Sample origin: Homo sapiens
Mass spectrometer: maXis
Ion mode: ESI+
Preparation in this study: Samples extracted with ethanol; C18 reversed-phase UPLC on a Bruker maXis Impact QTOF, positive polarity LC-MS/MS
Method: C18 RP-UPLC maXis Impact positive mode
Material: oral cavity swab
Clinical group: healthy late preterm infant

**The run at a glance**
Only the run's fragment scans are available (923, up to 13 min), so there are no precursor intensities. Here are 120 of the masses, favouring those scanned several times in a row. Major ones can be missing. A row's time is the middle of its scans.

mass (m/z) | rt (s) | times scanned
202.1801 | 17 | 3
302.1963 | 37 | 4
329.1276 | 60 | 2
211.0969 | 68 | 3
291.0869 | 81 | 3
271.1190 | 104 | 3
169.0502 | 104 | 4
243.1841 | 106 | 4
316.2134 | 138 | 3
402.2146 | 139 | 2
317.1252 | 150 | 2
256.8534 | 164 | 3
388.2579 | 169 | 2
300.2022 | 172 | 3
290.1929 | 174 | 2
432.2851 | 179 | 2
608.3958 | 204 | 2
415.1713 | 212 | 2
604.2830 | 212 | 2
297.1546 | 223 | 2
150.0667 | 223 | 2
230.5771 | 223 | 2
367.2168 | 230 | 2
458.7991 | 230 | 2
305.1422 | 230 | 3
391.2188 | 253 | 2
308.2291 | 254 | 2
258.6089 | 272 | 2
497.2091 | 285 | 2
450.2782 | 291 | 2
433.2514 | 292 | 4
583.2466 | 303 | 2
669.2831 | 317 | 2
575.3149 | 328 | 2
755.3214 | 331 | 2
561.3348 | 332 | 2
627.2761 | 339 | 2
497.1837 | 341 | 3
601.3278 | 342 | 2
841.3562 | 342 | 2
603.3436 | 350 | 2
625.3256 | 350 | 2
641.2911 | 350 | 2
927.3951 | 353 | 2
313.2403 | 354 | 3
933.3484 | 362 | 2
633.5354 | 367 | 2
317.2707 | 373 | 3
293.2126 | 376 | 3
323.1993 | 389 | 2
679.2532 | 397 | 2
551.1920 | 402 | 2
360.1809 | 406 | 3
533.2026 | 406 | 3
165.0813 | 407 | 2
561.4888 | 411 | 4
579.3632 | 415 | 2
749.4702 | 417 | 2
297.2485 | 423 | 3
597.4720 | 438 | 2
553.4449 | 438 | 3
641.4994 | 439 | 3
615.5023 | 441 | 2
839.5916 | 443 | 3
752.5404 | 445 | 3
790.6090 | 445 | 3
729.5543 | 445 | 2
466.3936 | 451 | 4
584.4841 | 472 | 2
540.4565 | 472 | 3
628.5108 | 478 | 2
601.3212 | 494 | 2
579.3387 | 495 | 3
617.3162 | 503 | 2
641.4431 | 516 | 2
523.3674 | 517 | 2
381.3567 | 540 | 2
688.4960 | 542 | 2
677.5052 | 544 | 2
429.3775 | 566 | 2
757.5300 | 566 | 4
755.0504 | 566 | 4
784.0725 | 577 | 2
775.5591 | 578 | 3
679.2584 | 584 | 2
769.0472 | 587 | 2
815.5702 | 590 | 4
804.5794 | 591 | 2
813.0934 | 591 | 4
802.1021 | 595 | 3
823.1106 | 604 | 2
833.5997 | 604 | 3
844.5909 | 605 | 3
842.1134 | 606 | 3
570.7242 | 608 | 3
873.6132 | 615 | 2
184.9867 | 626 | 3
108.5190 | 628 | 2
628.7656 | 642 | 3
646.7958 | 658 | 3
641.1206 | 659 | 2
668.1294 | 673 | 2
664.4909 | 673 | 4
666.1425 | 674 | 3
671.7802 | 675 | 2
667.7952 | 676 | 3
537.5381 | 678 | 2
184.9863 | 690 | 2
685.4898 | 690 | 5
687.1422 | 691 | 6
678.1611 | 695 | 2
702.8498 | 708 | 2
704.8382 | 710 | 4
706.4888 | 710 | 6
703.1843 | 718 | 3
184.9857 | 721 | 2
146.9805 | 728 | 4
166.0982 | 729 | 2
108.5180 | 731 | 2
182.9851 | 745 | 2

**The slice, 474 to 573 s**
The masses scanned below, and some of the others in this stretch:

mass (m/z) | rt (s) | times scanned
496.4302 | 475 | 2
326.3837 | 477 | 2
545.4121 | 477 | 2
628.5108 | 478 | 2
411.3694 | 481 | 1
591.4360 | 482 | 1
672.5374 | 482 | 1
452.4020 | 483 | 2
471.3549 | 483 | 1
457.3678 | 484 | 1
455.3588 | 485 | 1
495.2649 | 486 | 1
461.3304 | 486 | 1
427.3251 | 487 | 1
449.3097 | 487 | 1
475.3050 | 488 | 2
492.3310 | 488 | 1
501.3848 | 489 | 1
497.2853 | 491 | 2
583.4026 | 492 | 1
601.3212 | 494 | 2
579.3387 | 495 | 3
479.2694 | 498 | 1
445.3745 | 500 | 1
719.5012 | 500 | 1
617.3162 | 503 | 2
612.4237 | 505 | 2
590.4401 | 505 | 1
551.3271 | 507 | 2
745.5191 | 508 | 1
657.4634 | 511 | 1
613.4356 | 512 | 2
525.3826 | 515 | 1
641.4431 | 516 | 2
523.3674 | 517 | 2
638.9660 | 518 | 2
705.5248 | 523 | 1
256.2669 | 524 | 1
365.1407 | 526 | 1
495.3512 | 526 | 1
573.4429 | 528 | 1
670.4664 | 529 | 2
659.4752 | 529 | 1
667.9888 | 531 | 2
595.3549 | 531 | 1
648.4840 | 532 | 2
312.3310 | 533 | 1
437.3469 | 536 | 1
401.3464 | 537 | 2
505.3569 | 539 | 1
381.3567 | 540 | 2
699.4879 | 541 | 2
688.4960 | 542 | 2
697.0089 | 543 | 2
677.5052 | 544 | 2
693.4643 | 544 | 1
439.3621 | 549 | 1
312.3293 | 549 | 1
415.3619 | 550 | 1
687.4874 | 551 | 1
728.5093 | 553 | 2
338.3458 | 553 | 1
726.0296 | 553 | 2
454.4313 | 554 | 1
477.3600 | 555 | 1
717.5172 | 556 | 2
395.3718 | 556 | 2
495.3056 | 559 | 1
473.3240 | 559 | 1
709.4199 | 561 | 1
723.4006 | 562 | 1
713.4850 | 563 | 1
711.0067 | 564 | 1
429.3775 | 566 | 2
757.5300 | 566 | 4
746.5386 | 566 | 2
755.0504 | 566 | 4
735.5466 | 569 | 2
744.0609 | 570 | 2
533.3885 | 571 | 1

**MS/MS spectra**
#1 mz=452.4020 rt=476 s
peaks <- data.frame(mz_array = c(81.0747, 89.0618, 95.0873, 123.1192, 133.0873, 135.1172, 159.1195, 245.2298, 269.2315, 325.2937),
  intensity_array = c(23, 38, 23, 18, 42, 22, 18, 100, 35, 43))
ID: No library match. Formula: undetermined. By mass alone: 123.1192 C9H15+, 95.0873 C7H11+, 89.0618 C4H9O2+. Often a marker: 89.0618 (polyethylene glycol unit); isomers are possible.

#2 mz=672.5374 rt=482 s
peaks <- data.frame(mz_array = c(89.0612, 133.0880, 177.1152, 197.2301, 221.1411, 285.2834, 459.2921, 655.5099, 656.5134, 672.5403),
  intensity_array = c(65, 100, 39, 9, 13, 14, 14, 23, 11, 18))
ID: Tentative composition C38H74NO8+. A better scan would help confirm this.
Peak formulas, by exact mass:
  m/z 672.5403 C38H74NO8+ precursor
  m/z 285.2834 C18H37O2+

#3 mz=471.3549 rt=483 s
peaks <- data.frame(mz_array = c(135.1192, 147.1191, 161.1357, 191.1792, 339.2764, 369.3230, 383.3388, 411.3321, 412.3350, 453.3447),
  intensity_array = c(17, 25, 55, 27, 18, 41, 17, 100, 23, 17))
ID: Tentative composition C29H47N2O3+. A better scan would help confirm this.
Peak formulas, by exact mass:
  m/z 453.3447 C29H45N2O2+ (H2O lost)
  m/z 411.3321 C28H43O2+ (CH4N2O lost)
  m/z 191.1792 C14H23+
  m/z 147.1191 C11H15+
  m/z 135.1192 C10H15+

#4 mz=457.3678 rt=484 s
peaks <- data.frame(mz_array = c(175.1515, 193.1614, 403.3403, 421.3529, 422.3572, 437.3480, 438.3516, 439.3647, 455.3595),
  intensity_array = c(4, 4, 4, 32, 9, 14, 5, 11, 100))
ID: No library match. Candidate ion formulas, none certain: C30H49O3+ 0.66. If C30H49O3+: peaks explained: 439.3647 C30H47O2+, 421.3529 C30H45O+, 403.3403 C30H43+, 193.1614 C13H21O+.

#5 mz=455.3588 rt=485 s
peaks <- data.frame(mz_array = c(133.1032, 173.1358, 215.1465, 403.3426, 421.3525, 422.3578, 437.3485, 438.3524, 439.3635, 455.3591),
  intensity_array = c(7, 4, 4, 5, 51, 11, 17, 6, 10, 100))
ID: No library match. Candidate ion formulas, none certain: C27H51O3S+ 0.09. Losses from the precursor: H2O to 437.3485.

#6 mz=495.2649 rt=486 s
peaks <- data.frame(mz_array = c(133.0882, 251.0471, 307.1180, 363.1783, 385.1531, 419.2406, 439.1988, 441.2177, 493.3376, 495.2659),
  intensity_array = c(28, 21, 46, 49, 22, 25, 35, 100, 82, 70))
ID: Tentative composition C30H40O4P+. A better scan would help confirm this.

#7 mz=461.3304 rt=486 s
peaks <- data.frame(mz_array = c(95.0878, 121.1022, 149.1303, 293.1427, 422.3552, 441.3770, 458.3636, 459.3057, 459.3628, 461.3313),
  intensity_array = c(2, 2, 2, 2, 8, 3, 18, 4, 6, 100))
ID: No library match. Formula: undetermined. By mass alone: 95.0878 C7H11+.

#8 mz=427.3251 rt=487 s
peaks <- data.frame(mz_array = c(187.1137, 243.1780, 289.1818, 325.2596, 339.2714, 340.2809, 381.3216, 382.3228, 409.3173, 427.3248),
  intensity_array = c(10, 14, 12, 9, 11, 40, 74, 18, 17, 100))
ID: Composition C28H43O3+; not identified further. A better scan would help confirm this.
Peak formulas, by exact mass:
  m/z 427.3248 C28H43O3+ precursor
  m/z 409.3173 C28H41O2+ (H2O lost)
  m/z 381.3216 C27H41O+ (CH2O2 lost)
  m/z 339.2714 C24H35O+ (C4H8O2 lost)
  m/z 289.1818 C18H25O3+
  m/z 243.1780 C17H23O+
  m/z 187.1137 C13H15O+

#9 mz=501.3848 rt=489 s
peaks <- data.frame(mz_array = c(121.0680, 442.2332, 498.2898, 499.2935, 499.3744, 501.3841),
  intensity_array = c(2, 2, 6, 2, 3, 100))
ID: Tentative composition C32H51O4+. The selected precursor is its M+2 isotope peak.

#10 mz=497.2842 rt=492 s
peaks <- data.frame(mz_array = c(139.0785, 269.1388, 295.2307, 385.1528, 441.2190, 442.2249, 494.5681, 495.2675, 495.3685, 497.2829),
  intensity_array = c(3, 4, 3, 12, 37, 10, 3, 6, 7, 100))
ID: Likely formula C28H43O4P ([M+Na]+, ion C28H43NaO4P+). Likely class: Organic phosphoric acids and derivatives. This ion alone may not settle the call.
Peak formulas, by exact mass:
  m/z 497.2829 C28H43NaO4P+ precursor
  m/z 441.2190 C24H35NaO4P+ (C4H8 lost)
  m/z 385.1528 C20H27NaO4P+

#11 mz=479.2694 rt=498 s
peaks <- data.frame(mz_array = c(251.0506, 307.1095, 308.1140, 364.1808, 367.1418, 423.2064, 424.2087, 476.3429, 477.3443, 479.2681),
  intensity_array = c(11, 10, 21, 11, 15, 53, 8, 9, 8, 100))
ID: Tentative composition C24H39N4O4S+. This ion alone may not settle the call.
Peak formulas, by exact mass:
  m/z 479.2681 C24H39N4O4S+ precursor
  m/z 423.2064 C20H31N4O4S+ (C4H8 lost)
  m/z 367.1418 C16H23N4O4S+
  m/z 307.1095 C15H19N2O3S+

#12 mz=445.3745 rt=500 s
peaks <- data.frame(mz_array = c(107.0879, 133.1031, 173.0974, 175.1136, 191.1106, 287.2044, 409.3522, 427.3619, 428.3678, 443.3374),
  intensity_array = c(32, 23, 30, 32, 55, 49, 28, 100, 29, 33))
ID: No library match. Candidate ion formulas, none certain: C26H53O3S+ 0.10. Losses from the precursor: 2 H2O to 409.3522. By mass alone: 107.0879 C8H11+.

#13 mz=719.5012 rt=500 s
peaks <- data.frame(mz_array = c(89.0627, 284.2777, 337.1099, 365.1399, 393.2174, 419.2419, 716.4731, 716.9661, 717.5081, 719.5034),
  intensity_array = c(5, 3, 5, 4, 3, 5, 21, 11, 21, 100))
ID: Tentative composition C36H72NaO12+. This ion alone may not settle the call.

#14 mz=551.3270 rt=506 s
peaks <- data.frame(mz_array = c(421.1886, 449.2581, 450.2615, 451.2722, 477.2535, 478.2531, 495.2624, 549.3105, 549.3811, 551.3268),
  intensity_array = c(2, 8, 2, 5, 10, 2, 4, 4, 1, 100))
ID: Likely formula C33H43FN2O4 ([M+H]+, ion C33H44FN2O4+). A better scan would help confirm this.
Chance of each structure for C33H43FN2O4 [M+H]+:
  Cc1nc2c(cc(C3CCC(C)(C)CC3)n2C)c(-c2cc(F)c3c(c2C)CCCO3)c1C(OC(C)(C)C)C(=O)O 27%
  none of these 73%
Peak formulas, by exact mass:
  m/z 551.3268 C33H44FN2O4+ precursor
  m/z 495.2624 C29H36FN2O4+ (C4H8 lost)
  m/z 477.2535 C29H34FN2O3+ (C4H10O lost)

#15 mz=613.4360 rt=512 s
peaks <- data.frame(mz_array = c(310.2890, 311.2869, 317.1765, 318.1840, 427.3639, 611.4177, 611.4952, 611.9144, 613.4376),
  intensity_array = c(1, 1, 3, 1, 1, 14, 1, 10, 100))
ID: Tentative composition C32H62NaO9+. This ion alone may not settle the call.

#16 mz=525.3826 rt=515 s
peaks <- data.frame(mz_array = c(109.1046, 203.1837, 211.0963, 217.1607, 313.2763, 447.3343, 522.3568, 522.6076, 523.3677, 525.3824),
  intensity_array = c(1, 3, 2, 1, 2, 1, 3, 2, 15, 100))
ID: Likely formula C28H54O7 ([M+Na]+, ion C28H54NaO7+).

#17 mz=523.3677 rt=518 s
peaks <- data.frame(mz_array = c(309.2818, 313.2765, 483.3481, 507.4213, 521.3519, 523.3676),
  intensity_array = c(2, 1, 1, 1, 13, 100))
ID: Tentative composition C28H52NaO7+. A better scan would help confirm this.

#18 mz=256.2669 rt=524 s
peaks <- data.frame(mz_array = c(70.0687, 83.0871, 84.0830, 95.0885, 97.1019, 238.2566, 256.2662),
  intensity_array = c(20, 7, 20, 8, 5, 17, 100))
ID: Likely formula C16H33NO ([M+H]+, ion C16H34NO+).
Peak formulas, by exact mass:
  m/z 256.2662 C16H34NO+ precursor
  m/z 238.2566 C16H32N+ (H2O lost)
  m/z 97.1019 C7H13+
  m/z 84.0830 C5H10N+
  m/z 83.0871 C6H11+

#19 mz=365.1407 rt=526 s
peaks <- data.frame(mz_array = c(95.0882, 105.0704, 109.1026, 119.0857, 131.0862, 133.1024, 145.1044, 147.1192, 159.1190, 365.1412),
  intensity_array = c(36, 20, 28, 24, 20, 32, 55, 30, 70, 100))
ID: Tentative composition C22H21O5+.
Peak formulas, by exact mass:
  m/z 365.1412 C22H21O5+ precursor
  m/z 159.1190 C12H15+
  m/z 147.1192 C11H15+
  m/z 133.1024 C10H13+
  m/z 131.0862 C10H11+
  m/z 119.0857 C9H11+
  m/z 109.1026 C8H13+
  m/z 105.0704 C8H9+

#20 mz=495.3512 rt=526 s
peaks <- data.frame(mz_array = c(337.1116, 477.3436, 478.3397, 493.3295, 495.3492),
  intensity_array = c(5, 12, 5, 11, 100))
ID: Tentative composition C30H48NaO4+. A better scan would help confirm this.

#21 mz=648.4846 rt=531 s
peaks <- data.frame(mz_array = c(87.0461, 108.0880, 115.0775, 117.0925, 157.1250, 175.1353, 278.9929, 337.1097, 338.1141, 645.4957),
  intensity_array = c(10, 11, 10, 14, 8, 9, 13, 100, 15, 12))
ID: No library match. Formula: undetermined. By mass alone: 157.1250 C9H17O2+, 87.0461 C4H7O2+.

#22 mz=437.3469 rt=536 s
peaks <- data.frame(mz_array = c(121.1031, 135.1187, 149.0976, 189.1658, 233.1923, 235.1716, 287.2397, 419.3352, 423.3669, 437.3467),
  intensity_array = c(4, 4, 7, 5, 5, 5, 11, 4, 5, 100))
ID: Likely formula C30H44O2 ([M+H]+, ion C30H45O2+). A better scan would help confirm this.
Chance of each structure for C30H44O2 [M+H]+:
  CC1CCC2(C)CCC3(C)C(=CC(=O)C4C5(C)C=CC(=O)C(C)(C)C5CCC43C)C2C1C (in silico) 10%
  CC1(C)CCC2(C)CCC3(C)C(=CC(=O)C4C5(C)C=CC(=O)C(C)(C)C5CCC43C)C2C1 (in silico) 9%
  none of these 81%
Peak formulas, by exact mass:
  m/z 437.3467 C30H45O2+ precursor
  m/z 419.3352 C30H43O+ (H2O lost)
  m/z 287.2397 C20H31O+
  m/z 235.1716 C15H23O2+
  m/z 233.1923 C16H25O+
  m/z 189.1658 C14H21+
  m/z 149.0976 C10H13O+
  m/z 135.1187 C10H15+
  m/z 121.1031 C9H13+

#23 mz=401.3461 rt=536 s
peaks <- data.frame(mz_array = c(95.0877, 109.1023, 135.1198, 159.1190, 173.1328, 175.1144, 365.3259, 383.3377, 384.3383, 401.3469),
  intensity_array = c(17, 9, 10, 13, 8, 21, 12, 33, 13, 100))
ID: Likely formula C27H44O2 ([M+H]+, ion C27H45O2+). Likely class: Steroids and steroid derivatives. A better scan would help confirm this.
Chance of each structure for C27H44O2 [M+H]+:
  7-Oxocholesterol, CC(C)CCCC(C)C1CCC2C3C(=O)C=C4CC(O)CCC4(C)C3CCC12C 46%
  CC(C)CCCC(C)C1CC(O)C2C3CC=C4CC(=O)CCC4(C)C3CCC12C 9%
  CC(C)CCCC(C)C1CCC2C3=C(C(=O)CC21C)C1(C)CCC(O)CC1CC3 5%
  CC(C)CCCC(C)C1CCC2C3C(=O)C=C4CCCC(O)C4(C)C3CCC12C 3%
  none of these 37%
Peak formulas, by exact mass:
  m/z 401.3469 C27H45O2+ precursor
  m/z 365.3259 C27H41+ (2 H2O lost)
  m/z 175.1144 C12H15O+
  m/z 173.1328 C13H17+
  m/z 159.1190 C12H15+
  m/z 109.1023 C8H13+
  m/z 95.0877 C7H11+

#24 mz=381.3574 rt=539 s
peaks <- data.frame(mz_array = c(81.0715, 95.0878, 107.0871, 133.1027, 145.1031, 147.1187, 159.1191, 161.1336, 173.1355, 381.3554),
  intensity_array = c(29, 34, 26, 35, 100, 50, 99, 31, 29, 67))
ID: Likely formula C28H48O2 ([M+H-2H2O]+, ion C28H45+).
Peak formulas, by exact mass:
  m/z 381.3554 C28H45+ precursor
  m/z 173.1355 C13H17+
  m/z 161.1336 C12H17+
  m/z 159.1191 C12H15+
  m/z 147.1187 C11H15+
  m/z 145.1031 C11H13+
  m/z 133.1027 C10H13+
  m/z 107.0871 C8H11+
  m/z 95.0878 C7H11+
  m/z 81.0715 C6H9+

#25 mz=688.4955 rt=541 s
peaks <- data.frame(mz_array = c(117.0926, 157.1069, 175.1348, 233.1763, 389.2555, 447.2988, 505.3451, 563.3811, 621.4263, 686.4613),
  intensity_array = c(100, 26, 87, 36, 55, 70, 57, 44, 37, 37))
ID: Tentative composition C37H70NO10+.
Peak formulas, by exact mass:
  m/z 563.3811 C29H55O10+
  m/z 505.3451 C26H49O9+
  m/z 447.2988 C23H43O8+
  m/z 389.2555 C20H37O7+
  m/z 233.1763 C12H25O4+
  m/z 175.1348 C9H19O3+
  m/z 117.0926 C6H13O2+

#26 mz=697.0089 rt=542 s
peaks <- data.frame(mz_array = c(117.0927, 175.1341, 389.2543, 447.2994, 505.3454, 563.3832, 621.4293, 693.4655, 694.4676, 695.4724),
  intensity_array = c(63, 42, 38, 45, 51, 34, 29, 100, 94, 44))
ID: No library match. Formula: undetermined.

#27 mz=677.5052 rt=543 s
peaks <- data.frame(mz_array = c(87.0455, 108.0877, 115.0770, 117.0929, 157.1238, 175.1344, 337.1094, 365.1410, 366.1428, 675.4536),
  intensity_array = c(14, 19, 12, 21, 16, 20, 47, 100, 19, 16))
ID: Tentative composition C37H70N2NaO7+. A better scan would help confirm this.

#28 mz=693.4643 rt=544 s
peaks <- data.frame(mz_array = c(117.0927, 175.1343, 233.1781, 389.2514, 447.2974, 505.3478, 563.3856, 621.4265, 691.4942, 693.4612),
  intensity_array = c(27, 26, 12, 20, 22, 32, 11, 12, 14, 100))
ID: Tentative composition C37H66NaO10+.
Peak formulas, by exact mass:
  m/z 693.4612 C37H66NaO10+ precursor
  m/z 505.3478 C28H50NaO6+
  m/z 233.1781 C12H25O4+
  m/z 175.1343 C9H19O3+
  m/z 117.0927 C6H13O2+

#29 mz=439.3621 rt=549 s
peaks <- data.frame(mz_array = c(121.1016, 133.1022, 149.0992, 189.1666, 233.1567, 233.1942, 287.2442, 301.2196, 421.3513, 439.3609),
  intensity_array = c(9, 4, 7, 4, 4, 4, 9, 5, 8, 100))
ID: Likely formula C30H46O2 ([M+H]+, ion C30H47O2+). Likely class: Prenol lipids. A better scan would help confirm this.
Peak formulas, by exact mass:
  m/z 439.3609 C30H47O2+ precursor
  m/z 421.3513 C30H45O+ (H2O lost)
  m/z 301.2196 C20H29O2+
  m/z 233.1567 C15H21O2+
  m/z 189.1666 C14H21+
  m/z 133.1022 C10H13+
  m/z 121.1016 C9H13+

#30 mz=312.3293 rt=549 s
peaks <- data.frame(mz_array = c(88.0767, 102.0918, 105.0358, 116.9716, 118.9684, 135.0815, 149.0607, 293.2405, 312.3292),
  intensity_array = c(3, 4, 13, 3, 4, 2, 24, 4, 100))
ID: Composition C20H42NO+; not identified further. A better scan would help confirm this.

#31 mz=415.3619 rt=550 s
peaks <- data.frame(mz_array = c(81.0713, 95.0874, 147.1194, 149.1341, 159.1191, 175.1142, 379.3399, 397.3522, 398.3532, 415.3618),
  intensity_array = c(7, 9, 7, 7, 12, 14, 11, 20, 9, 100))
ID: Likely formula C28H46O2 ([M+H]+, ion C28H47O2+). Likely class: Steroids and steroid derivatives.
Chance of each structure for C28H46O2 [M+H]+:
  CC(C)C(C)CCC(C)C1CCC2C3C(C=O)=C4CC(O)CCC4(C)C3CCC12C 17%
  7-Ketocampesterol, CC(C)C(C)CCC(C)C1CCC2C3C(=O)C=C4CC(O)CCC4(C)C3CCC12C 12%
  CCC(CCCC1CCC2C3C(=O)C=C4CC(O)CCC4(C)C3CCC12C)C(C)C 3%
  none of these 68%
Peak formulas, by exact mass:
  m/z 415.3618 C28H47O2+ precursor
  m/z 397.3522 C28H45O+ (H2O lost)
  m/z 379.3399 C28H43+ (2 H2O lost)
  m/z 175.1142 C12H15O+
  m/z 159.1191 C12H15+
  m/z 149.1341 C11H17+
  m/z 147.1194 C11H15+
  m/z 95.0874 C7H11+
  m/z 81.0713 C6H9+

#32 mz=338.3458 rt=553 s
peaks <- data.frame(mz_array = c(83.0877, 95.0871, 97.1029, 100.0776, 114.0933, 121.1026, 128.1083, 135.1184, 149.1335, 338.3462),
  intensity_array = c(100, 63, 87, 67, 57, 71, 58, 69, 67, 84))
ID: Likely formula C22H43NO ([M+H]+, ion C22H44NO+). Likely class: Fatty Acyls.
Peak formulas, by exact mass:
  m/z 338.3462 C22H44NO+ precursor
  m/z 149.1335 C11H17+
  m/z 135.1184 C10H15+
  m/z 128.1083 C7H14NO+
  m/z 121.1026 C9H13+
  m/z 114.0933 C6H12NO+
  m/z 100.0776 C5H10NO+
  m/z 97.1029 C7H13+
  m/z 95.0871 C7H11+
  m/z 83.0877 C6H11+

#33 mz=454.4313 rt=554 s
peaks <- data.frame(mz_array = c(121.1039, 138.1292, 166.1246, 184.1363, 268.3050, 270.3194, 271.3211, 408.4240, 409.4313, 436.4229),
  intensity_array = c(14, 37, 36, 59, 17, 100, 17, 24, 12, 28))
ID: [M+H]+ of C28H55NO3; a weak lead is 10-(octadecylamino)-10-oxodecanoic acid, CCCCCCCCCCCCCCCCCCNC(=O)CCCCCCCCC(=O)O or something close to it. Likely class: Fatty Acyls. A better scan would help confirm this.
Peak formulas, by exact mass:
  m/z 408.4240 C27H54NO+ (CH2O2 lost)
  m/z 270.3194 C18H40N+
  m/z 184.1363 C10H18NO2+
  m/z 166.1246 C10H16NO+
  m/z 138.1292 C9H16N+

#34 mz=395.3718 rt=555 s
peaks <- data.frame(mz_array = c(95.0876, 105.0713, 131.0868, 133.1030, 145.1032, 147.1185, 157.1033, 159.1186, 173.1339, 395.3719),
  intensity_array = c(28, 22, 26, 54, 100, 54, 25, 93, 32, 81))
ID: Tentative composition C29H47+. Likely class: Steroids and steroid derivatives. A better scan would help confirm this.
Chance of each structure:
  Ikshusterol, CCC(CCC(C)C1CCC2C3C(O)C=C4CC(O)CCC4(C)C3CCC12C)C(C)C as [M+H-2H2O]+ 15%
  Stigmast-4-ene-3,6-diol, CCC(CCC(C)C1CCC2C3CC(O)C4=CC(O)CCC4(C)C3CCC12C)C(C)C as [M+H-2H2O]+ 4%
  CCC(CCC(C)C1CCC2C3C=CC4=CC=CCC4(C)C3CCC12C)C(C)C as [M+H]+ 3%
  none of these 78%
Peak formulas, by exact mass:
  m/z 395.3719 C29H47+ precursor
  m/z 173.1339 C13H17+
  m/z 159.1186 C12H15+
  m/z 157.1033 C12H13+
  m/z 147.1185 C11H15+
  m/z 145.1032 C11H13+
  m/z 133.1030 C10H13+
  m/z 131.0868 C10H11+
  m/z 105.0713 C8H9+
  m/z 95.0876 C7H11+

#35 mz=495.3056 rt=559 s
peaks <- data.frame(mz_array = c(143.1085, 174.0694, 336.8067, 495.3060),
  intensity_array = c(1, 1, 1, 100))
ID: Composition C29H45NaO3P+; not identified further. This ion alone may not settle the call.

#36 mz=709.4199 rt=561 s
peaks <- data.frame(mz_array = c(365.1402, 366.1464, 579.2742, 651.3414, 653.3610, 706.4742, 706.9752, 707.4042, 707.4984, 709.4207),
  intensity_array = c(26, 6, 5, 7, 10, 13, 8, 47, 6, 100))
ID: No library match. Formula: undetermined. Losses from the precursor: C4H8 to 653.3610.

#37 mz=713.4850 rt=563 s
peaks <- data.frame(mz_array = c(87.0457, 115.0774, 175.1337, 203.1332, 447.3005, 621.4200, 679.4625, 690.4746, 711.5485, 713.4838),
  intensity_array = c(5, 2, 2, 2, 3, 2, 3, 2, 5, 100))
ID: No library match. Formula: undetermined. By mass alone: 87.0457 C4H7O2+.

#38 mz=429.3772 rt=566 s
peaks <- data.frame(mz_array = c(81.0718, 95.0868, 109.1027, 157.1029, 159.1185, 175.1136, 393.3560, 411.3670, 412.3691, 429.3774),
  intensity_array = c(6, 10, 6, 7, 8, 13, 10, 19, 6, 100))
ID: [M+H]+ of C29H48O2; a weak lead is CCC(CCC(C)C1CCC2C3C(=O)C=C4CC(O)CCC4(C)C3CCC12C)C(C)C or something close to it.
Chance of each structure for C29H48O2 [M+H]+:
  CCC(CCC(C)C1CCC2C3C(=O)C=C4CC(O)CCC4(C)C3CCC12C)C(C)C 24%
  6alpha-hydroxystigmast-4-en-3-one, CCC(CCC(C)C1CCC2C3CC(O)C4=CC(=O)CCC4(C)C3CCC12C)C(C)C 10%
  CCC(CCC(C)C1CCC2C3C(C=O)=C4CC(O)CCC4(C)C3CCC12C)C(C)C 5%
  none of these 61%
Peak formulas, by exact mass:
  m/z 429.3774 C29H49O2+ precursor
  m/z 411.3670 C29H47O+ (H2O lost)
  m/z 393.3560 C29H45+ (2 H2O lost)
  m/z 175.1136 C12H15O+
  m/z 159.1185 C12H15+
  m/z 157.1029 C12H13+
  m/z 109.1027 C8H13+
  m/z 95.0868 C7H11+
  m/z 81.0718 C6H9+

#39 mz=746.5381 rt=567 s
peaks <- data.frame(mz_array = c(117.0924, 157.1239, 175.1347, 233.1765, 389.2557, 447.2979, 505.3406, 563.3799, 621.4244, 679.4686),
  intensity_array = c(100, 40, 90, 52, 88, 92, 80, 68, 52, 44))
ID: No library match. Candidate ion formulas, none certain: C40H76NO11+ 0.10.

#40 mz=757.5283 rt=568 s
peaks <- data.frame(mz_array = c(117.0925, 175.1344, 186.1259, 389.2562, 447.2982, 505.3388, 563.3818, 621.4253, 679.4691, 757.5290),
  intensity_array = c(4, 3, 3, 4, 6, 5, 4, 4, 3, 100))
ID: Tentative composition C42H75N2NaO6P+. This ion alone may not settle the call.
Peak formulas, by exact mass:
  m/z 757.5290 C42H75N2NaO6P+ precursor
  m/z 186.1259 C11H17NNa+
  m/z 175.1344 C9H19O3+
  m/z 117.0925 C6H13O2+

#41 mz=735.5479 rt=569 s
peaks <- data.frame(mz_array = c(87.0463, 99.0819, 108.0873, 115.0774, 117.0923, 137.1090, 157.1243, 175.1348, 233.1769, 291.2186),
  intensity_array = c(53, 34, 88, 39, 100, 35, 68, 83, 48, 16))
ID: Tentative composition C42H76N2O6P+. A better scan would help confirm this.
Peak formulas, by exact mass:
  m/z 157.1243 C9H17O2+
  m/z 117.0923 C6H13O2+
  m/z 115.0774 C6H11O2+
  m/z 99.0819 C6H11O+
  m/z 87.0463 C4H7O2+

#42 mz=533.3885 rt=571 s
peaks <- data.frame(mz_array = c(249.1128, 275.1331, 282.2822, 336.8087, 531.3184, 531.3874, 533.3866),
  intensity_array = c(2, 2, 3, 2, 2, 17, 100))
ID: Tentative composition C30H54NaO6+. This ion alone may not settle the call.

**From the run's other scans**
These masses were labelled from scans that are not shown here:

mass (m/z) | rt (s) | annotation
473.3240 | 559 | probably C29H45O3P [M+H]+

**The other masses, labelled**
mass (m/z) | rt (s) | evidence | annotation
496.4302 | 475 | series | probably an ethoxylated polymer, in a series 44.026 Da apart in neutral mass
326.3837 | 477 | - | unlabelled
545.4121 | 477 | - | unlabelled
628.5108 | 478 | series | probably an ethoxylated polymer, in a series 44.026 Da apart in neutral mass
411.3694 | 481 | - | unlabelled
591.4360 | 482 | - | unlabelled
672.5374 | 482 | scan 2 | tentatively C38H74NO8+, in a PEG-type series, so probably a contaminant
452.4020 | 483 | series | probably an ethoxylated polymer, in a series 44.026 Da apart in neutral mass
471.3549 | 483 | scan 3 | tentatively C29H47N2O3+
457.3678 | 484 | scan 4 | unlabelled
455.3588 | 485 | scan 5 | unlabelled
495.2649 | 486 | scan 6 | tentatively C30H40O4P+
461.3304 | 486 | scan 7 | unlabelled
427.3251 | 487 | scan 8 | probably C28H43O3+
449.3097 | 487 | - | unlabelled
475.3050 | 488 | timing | probably [M+H]+ of the molecule that gives 497.2853 (C28H43O4P)
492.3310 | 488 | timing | probably [M+NH4]+ of the molecule that gives 497.2853 (C28H43O4P)
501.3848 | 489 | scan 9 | perhaps an isotope peak of C32H51O4+
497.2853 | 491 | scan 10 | probably C28H43O4P [M+Na]+
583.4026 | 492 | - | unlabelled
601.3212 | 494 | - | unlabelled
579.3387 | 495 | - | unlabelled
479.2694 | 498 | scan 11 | tentatively C24H39N4O4S+
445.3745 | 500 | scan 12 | unlabelled
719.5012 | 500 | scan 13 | tentatively C36H72NaO12+
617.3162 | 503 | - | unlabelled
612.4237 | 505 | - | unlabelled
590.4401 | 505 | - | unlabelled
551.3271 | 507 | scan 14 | probably C33H43FN2O4 [M+H]+
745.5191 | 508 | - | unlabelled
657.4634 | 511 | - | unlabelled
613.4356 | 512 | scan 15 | tentatively C32H62NaO9+
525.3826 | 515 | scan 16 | probably C28H54O7 [M+Na]+
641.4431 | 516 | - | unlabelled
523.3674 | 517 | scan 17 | tentatively C28H52NaO7+
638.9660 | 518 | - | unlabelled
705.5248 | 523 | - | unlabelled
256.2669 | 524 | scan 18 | probably C16H33NO [M+H]+
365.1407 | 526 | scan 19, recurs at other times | tentatively C22H21O5+ (perhaps background, or a peak's tail)
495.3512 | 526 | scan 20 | tentatively C30H48NaO4+
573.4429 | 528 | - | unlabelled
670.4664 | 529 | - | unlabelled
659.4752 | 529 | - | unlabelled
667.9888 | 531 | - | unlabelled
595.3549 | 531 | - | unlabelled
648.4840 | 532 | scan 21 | unlabelled
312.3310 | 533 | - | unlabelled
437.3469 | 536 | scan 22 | probably C30H44O2 [M+H]+
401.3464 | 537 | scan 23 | probably C27H44O2 [M+H]+
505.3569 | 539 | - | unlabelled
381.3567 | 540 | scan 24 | probably C28H48O2 [M+H-2H2O]+
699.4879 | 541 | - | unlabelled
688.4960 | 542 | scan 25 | tentatively C37H70NO10+
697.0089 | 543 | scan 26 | unlabelled
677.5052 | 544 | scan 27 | tentatively C37H70N2NaO7+
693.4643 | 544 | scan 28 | tentatively C37H66NaO10+
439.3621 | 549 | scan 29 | probably C30H46O2 [M+H]+
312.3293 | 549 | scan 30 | probably C20H42NO+
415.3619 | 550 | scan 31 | probably C28H46O2 [M+H]+
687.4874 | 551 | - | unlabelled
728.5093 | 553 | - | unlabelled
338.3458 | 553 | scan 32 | probably C22H43NO [M+H]+
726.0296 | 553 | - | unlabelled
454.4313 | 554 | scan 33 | tentatively 10-(octadecylamino)-10-oxodecanoic acid or an isomer, C28H55NO3 [M+H]+, usually a lab contaminant
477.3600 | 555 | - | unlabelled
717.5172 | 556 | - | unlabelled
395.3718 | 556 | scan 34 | tentatively C29H47+
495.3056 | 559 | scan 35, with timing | probably [M+Na]+ of the molecule that gives 473.3240 (C29H45O3P)
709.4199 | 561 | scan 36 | unlabelled
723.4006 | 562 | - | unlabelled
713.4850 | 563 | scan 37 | unlabelled
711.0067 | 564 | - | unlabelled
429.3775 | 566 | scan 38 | tentatively CCC(CCC(C)C1CCC2C3C(=O)C=C4CC(O)CCC4(C)C3CCC12C)C(C)C or an isomer, C29H48O2 [M+H]+
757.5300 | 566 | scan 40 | tentatively C42H75N2NaO6P+
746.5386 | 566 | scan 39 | unlabelled
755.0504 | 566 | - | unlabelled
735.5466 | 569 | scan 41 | tentatively C42H76N2O6P+
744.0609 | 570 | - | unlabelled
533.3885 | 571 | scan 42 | tentatively C30H54NaO6+

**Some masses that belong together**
- At 491 s, 3 masses probably come from one molecule, C28H43O4P: 497.2853 [M+Na]+, 475.3050 [M+H]+ and 492.3310 [M+NH4]+.
- At 559 s, 2 masses probably come from one molecule, C29H45O3P: 473.3240 [M+H]+ and 495.3056 [M+Na]+.